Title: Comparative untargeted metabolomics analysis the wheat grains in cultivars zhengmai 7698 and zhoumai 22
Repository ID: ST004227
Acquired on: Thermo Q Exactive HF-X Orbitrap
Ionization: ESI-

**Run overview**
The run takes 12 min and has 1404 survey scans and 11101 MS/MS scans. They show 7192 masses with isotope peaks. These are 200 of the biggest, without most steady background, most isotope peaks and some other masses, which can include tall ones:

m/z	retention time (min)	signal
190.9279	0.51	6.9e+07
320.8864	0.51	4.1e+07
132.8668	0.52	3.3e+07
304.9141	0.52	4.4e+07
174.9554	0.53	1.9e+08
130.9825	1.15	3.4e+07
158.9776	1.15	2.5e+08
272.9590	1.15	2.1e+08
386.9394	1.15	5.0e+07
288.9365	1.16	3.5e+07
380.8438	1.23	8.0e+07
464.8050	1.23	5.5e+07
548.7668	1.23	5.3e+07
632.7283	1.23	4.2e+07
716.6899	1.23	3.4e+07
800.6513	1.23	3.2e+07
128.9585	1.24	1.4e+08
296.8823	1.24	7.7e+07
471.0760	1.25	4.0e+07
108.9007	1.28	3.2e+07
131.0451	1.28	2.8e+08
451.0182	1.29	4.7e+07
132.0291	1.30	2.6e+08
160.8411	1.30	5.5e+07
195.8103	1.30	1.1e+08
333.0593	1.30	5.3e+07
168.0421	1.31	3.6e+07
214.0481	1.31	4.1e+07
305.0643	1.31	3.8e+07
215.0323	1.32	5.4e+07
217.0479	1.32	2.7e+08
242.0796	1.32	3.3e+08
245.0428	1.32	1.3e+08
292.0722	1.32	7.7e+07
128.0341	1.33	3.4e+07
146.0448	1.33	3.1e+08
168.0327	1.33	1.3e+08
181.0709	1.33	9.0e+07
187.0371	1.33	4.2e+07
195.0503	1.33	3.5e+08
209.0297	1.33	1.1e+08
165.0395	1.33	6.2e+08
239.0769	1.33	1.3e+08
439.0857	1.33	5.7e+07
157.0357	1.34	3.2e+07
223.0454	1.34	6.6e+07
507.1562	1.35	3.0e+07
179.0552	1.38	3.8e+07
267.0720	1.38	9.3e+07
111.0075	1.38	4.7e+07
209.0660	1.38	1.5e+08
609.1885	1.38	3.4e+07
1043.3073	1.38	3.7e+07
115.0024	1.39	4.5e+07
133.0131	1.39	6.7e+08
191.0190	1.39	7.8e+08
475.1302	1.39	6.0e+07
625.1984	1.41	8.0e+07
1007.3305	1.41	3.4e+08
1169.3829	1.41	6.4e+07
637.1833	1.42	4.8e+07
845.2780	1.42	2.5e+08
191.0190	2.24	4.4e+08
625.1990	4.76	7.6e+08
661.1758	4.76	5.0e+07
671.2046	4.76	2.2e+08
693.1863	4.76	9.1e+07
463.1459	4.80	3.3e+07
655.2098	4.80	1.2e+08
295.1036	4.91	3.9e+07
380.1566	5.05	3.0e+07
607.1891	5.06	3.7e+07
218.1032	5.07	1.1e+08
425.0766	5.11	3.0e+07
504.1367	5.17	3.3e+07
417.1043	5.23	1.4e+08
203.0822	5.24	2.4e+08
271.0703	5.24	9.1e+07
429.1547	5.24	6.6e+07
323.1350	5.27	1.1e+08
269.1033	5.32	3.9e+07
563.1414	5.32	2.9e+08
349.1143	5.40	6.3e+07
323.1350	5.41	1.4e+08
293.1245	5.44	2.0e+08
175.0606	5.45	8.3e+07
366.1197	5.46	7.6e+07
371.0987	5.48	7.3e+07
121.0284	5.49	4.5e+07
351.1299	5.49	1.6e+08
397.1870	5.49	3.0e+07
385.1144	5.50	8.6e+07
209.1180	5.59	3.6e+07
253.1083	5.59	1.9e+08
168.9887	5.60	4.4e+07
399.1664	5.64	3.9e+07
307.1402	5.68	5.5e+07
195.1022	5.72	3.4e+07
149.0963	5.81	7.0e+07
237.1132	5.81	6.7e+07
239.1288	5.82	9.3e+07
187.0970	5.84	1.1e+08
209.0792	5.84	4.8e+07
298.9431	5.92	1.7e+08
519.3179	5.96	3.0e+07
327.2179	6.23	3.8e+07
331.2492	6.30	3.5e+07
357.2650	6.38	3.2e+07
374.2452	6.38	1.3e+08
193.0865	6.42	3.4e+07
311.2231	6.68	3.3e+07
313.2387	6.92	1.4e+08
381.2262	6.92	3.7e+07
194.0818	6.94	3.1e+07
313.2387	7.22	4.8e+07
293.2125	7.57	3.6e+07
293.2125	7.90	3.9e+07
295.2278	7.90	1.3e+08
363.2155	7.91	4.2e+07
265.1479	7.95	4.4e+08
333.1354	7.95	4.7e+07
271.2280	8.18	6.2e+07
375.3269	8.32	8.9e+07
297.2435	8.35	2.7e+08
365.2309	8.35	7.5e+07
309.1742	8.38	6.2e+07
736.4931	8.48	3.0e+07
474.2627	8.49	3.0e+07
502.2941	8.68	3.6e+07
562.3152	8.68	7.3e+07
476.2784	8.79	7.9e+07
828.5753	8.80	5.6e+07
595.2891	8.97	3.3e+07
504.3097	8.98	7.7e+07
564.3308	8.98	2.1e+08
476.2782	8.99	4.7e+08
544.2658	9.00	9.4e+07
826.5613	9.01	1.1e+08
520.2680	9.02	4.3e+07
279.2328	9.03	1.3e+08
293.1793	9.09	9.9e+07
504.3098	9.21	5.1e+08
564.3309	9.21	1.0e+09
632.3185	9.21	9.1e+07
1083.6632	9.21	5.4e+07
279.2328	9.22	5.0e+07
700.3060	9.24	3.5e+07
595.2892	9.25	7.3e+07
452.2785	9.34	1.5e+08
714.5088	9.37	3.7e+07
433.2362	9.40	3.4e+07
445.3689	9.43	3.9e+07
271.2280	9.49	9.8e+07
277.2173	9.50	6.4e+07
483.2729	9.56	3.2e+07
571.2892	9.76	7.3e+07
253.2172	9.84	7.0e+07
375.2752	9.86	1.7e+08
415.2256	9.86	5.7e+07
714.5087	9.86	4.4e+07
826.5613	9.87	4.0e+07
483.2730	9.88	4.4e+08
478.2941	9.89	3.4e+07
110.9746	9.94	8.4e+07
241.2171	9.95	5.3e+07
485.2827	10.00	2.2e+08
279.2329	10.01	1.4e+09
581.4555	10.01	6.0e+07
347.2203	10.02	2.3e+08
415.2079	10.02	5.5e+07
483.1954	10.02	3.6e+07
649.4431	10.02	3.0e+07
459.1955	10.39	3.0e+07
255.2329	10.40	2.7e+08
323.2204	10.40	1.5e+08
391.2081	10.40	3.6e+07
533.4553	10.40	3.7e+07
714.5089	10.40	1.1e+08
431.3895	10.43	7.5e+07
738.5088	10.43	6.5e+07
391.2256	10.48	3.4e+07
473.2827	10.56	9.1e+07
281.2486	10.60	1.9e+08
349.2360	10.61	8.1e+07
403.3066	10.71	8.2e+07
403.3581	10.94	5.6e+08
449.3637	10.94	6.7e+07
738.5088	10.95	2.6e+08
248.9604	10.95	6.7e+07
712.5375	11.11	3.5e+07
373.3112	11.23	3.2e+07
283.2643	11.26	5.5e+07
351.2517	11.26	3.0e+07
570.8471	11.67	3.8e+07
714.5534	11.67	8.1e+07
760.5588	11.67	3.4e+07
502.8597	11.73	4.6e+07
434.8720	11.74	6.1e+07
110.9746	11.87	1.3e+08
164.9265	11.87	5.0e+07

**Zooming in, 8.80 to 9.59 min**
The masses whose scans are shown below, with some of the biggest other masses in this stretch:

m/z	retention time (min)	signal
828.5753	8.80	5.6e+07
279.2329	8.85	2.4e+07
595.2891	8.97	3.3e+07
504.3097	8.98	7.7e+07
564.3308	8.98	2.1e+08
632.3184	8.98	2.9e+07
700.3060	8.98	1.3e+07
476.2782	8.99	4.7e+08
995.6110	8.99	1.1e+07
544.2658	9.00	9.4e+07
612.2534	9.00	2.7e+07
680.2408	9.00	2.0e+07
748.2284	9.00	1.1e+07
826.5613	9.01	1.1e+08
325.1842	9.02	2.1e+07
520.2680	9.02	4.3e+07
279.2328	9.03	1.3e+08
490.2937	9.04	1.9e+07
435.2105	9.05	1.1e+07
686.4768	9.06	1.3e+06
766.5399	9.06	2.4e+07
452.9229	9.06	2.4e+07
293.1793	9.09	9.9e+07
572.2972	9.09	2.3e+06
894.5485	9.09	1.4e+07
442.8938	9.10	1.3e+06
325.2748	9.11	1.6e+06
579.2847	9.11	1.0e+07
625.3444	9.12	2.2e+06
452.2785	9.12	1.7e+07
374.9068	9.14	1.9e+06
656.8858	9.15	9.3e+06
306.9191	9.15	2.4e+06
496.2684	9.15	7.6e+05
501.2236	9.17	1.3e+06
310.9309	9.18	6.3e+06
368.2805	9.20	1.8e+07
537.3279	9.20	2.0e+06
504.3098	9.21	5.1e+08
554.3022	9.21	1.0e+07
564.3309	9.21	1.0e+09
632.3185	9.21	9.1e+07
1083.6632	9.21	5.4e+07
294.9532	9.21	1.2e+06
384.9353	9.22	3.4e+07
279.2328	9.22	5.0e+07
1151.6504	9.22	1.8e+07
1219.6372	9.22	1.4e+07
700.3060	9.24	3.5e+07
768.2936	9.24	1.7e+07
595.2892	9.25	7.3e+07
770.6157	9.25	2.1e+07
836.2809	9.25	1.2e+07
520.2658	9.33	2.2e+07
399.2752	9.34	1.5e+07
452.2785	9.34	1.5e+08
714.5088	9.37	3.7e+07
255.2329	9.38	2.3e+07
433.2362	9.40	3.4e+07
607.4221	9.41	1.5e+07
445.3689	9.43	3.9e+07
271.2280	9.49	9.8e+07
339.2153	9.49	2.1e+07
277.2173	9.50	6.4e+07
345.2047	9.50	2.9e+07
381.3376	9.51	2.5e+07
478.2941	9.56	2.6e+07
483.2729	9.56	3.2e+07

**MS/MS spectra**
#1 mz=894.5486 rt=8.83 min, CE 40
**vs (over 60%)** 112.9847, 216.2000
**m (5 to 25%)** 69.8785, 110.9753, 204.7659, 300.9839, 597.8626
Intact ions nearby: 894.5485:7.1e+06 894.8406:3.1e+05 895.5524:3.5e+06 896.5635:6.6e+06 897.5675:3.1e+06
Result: Ion formula probably C46H82NNaO12P-. This ion alone may not settle the call. Estimated probability 0.69.
Peaks:
  112.9847 C2H2NaO4-

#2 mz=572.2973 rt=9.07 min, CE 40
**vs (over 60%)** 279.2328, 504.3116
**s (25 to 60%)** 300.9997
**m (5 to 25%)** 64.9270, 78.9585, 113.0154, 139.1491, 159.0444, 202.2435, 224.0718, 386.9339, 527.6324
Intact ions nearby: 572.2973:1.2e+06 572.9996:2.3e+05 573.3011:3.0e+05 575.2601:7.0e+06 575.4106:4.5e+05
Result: Ion formula probably C26H48NNaO9P-. This ion alone may not settle the call.

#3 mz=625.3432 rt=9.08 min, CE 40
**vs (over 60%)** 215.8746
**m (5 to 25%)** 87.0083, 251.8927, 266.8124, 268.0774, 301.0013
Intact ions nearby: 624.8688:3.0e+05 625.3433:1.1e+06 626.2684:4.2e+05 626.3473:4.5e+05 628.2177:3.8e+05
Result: Ion formula probably C29H53O14-. A better scan would help confirm this. Some main peaks are unassigned, so the spectrum may be mixed.

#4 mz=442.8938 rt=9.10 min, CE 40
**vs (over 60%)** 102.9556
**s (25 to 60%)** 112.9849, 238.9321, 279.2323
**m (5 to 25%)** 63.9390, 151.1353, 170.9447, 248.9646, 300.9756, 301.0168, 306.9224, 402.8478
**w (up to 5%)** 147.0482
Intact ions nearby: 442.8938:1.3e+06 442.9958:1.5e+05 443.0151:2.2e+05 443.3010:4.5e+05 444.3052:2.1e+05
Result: Reads as inorganic or metal-containing ion. Estimated probability 0.80.

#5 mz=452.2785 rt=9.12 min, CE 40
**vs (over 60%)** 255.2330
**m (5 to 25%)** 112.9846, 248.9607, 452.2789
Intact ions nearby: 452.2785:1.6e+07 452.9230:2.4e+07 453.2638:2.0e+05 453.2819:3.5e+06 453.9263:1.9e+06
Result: Ion formula probably C21H43NO7P-. A better scan would help confirm this. The spectrum may be mixed.

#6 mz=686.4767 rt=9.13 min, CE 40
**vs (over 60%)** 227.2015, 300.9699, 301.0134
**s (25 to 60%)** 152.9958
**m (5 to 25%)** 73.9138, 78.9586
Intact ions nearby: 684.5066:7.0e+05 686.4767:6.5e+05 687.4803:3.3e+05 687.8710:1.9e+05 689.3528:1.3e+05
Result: Ion formula probably C37H69NO8P-.

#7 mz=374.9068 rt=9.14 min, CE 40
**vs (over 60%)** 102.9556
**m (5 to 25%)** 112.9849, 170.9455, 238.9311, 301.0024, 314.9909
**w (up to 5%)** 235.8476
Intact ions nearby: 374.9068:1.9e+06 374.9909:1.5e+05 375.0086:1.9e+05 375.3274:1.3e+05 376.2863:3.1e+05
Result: Reads as salt cluster ion (C5H5O10ClNa5-). A better scan would help confirm this. Estimated probability 0.95.

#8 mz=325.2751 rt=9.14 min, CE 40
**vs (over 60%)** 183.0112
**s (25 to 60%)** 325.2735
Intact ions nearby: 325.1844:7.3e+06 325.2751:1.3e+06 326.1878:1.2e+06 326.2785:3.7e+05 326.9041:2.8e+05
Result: Ion formula probably C20H37O3-. A better scan would help confirm this. The spectrum may be mixed.

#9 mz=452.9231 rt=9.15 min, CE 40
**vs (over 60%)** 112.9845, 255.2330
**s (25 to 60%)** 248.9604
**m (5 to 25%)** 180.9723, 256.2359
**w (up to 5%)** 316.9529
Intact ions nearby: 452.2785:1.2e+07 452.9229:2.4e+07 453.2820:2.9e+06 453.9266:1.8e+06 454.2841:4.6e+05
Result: Reads as inorganic or metal-containing ion. Estimated probability 0.80.

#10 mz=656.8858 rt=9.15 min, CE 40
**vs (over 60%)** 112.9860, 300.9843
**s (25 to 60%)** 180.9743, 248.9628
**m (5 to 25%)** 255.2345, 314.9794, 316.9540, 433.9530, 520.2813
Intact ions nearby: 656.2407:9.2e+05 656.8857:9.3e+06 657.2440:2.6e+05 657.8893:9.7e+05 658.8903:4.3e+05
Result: Reads as inorganic or metal-containing ion. Estimated probability 0.80.

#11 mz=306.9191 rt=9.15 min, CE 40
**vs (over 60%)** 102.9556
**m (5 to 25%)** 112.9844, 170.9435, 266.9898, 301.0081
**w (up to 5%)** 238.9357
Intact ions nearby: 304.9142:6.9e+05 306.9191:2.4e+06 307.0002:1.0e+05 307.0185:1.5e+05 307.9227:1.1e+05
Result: Reads as inorganic or metal-containing ion. Estimated probability 0.80.

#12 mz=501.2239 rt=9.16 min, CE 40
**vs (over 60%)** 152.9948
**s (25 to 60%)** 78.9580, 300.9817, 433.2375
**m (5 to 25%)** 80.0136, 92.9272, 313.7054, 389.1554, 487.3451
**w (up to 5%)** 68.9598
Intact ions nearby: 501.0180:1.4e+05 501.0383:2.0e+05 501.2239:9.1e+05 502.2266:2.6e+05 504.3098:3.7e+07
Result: Probably LPA 18:2, C21H39O7P, as [M-H+HCOONa]-. This ion alone may not settle the call. Estimated probability 0.71.
Peaks:
  78.9580 O3P-

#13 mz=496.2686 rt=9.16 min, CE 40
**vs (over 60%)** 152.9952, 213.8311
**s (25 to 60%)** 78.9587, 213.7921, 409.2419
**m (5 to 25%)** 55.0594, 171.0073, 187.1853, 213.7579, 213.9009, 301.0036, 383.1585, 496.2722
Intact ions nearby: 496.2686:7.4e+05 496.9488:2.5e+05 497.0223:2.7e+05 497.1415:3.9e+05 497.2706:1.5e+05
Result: Tentatively the lipid LPS 16:0 (C22H44NO9P, [M-H]-).

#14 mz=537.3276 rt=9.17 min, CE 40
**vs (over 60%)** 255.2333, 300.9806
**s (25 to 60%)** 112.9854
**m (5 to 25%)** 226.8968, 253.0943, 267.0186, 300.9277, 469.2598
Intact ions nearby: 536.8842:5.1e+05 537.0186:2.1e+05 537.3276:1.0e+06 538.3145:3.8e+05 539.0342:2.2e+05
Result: Ion formula probably C26H49O11-. A better scan would help confirm this. Some main peaks are unassigned, so the spectrum may be mixed.

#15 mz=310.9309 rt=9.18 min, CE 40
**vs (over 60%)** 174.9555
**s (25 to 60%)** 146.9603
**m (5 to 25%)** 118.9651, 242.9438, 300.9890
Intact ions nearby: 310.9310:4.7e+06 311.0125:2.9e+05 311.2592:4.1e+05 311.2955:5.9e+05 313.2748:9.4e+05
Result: Reads as inorganic or metal-containing ion. Estimated probability 0.80.

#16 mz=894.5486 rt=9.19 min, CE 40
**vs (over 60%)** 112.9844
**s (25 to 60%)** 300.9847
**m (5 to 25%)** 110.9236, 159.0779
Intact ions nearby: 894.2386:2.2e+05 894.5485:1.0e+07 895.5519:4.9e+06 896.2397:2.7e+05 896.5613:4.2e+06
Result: Ion formula probably C46H82NNaO12P-. This ion alone may not settle the call. Estimated probability 0.76.
Peaks:
  159.0779 C9H12NaO-
  112.9844 C2H2NaO4-

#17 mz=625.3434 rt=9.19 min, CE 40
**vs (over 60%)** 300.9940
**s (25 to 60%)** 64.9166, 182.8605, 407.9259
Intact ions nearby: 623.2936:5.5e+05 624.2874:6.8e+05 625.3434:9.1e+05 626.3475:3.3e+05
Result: Ion formula probably C29H53O14-. A better scan would help confirm this. Some main peaks are unassigned, so the spectrum may be mixed.

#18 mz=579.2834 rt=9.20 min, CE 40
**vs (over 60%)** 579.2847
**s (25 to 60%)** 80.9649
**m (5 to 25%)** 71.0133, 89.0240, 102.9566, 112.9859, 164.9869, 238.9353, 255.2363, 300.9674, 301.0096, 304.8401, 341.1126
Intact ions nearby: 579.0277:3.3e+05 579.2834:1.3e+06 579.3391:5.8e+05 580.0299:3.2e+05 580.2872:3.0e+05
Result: Unknown.

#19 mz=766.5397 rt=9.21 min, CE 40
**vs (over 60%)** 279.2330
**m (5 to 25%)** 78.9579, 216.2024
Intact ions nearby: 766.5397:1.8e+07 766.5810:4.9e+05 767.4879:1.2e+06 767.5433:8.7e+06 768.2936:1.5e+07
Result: Ion formula C43H77NO8P-; adduct and structure open. A better scan would help confirm this.

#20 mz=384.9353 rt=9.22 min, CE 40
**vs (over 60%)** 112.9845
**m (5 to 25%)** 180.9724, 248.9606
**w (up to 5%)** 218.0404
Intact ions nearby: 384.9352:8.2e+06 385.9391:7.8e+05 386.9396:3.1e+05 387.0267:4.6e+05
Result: Reads as salt cluster ion (C6O6F9Na2-). Estimated probability 0.96.

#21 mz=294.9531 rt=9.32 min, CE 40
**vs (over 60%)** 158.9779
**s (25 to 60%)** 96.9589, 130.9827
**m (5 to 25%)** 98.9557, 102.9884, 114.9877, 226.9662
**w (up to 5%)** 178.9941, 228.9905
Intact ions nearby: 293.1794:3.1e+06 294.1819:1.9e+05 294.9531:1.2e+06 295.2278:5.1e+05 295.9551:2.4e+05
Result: Reads as inorganic or metal-containing ion. Estimated probability 0.80.

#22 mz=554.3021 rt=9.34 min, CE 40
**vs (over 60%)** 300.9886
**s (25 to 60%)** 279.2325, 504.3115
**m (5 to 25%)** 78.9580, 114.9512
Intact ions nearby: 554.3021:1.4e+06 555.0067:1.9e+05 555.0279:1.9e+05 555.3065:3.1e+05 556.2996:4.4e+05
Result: Ion formula probably C26H50ClNO7P-. A better scan would help confirm this.

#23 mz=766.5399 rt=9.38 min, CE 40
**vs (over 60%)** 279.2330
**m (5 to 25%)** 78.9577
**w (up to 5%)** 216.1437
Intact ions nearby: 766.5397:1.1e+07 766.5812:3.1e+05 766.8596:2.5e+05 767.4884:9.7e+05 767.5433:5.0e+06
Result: Ion formula C43H77NO8P-; adduct and structure open. A better scan would help confirm this.

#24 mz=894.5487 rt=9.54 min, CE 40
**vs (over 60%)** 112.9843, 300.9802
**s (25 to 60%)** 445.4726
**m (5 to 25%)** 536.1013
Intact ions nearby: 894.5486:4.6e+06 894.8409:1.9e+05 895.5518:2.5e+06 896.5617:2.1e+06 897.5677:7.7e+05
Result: Ion formula probably C46H82NNaO12P-. This ion alone may not settle the call. Estimated probability 0.56.
Peaks:
  112.9843 C2H2NaO4-

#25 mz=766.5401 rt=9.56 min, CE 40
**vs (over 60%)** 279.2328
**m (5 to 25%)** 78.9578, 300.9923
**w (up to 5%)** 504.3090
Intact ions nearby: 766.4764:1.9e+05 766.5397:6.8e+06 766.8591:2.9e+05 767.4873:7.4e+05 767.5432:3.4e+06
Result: Ion formula C43H77NO8P-; adduct and structure open. A better scan would help confirm this.

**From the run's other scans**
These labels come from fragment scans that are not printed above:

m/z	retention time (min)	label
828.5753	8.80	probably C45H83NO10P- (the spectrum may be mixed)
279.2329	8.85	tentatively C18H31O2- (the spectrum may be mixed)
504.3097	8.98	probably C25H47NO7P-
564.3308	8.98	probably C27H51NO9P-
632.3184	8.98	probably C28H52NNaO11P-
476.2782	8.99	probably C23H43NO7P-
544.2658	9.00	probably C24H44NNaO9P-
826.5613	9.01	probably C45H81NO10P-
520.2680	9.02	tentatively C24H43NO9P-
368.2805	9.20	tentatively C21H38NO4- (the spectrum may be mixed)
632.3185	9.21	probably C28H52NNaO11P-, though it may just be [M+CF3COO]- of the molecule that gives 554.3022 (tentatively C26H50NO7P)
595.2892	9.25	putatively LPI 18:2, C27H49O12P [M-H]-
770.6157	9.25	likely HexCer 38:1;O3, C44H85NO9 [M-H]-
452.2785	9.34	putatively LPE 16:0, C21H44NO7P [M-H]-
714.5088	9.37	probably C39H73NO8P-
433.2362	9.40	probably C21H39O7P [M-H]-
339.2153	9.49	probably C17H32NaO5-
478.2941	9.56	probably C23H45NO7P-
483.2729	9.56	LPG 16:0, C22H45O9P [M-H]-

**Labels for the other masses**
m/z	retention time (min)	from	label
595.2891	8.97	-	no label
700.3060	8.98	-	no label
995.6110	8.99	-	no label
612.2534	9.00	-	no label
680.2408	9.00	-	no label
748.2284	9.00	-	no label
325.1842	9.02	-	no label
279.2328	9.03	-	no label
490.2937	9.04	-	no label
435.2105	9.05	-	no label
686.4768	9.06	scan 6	tentatively C37H69NO8P-
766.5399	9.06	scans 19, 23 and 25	probably C43H77NO8P-
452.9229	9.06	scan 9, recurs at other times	probably an inorganic or metal-containing ion (perhaps background, or a peak's tail)
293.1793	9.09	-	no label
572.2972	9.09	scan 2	tentatively C26H48NNaO9P-
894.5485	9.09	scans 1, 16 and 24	tentatively C46H82NNaO12P-
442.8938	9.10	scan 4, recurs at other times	probably an inorganic or metal-containing ion (perhaps background, or a peak's tail)
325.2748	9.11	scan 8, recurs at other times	tentatively C20H37O3- (the spectrum may be mixed) (perhaps background, or a peak's tail)
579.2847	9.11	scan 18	no label
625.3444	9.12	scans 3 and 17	tentatively C29H53O14- (the spectrum may be mixed)
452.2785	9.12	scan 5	tentatively C21H43NO7P- (the spectrum may be mixed)
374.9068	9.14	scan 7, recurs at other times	probably a salt cluster ion (perhaps background, or a peak's tail)
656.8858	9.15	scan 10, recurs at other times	probably an inorganic or metal-containing ion (perhaps background, or a peak's tail)
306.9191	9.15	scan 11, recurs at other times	probably an inorganic or metal-containing ion (perhaps background, or a peak's tail)
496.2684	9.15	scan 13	tentatively LPS 16:0, C22H44NO9P [M-H]-
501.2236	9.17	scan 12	likely LPA 18:2, C21H39O7P [M-H+HCOONa]-
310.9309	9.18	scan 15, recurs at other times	probably an inorganic or metal-containing ion (perhaps background, or a peak's tail)
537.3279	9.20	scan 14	tentatively C26H49O11- (the spectrum may be mixed)
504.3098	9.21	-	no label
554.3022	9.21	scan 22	tentatively C26H50ClNO7P-, which with 564.3309 fits [M+Cl]- of C26H50NO7P
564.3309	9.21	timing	probably [M+HCOO]- of the molecule that gives 554.3022 (tentatively C26H50NO7P)
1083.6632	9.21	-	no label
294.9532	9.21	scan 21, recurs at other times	probably an inorganic or metal-containing ion (perhaps background, or a peak's tail)
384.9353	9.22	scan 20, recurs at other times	probably a salt cluster ion (perhaps background, or a peak's tail)
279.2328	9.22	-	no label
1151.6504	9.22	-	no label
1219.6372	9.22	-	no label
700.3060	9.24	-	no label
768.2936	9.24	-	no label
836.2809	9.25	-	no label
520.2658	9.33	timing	probably [M-H+HCOONa]- of the molecule that gives 452.2785 (putatively LPE 16:0)
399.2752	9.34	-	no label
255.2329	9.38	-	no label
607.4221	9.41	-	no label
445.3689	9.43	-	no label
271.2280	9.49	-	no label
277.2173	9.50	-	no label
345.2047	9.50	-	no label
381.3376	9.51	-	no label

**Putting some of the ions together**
- At 9.21 min, 2 masses probably come from one molecule, C26H50NO7P: 554.3022 [M+Cl]- and 564.3309 [M+HCOO]-.
- At 9.34 min, 2 masses probably come from one molecule, putatively LPE 16:0 (C21H44NO7P): 452.2785 [M-H]- and 520.2658 [M-H+HCOONa]-.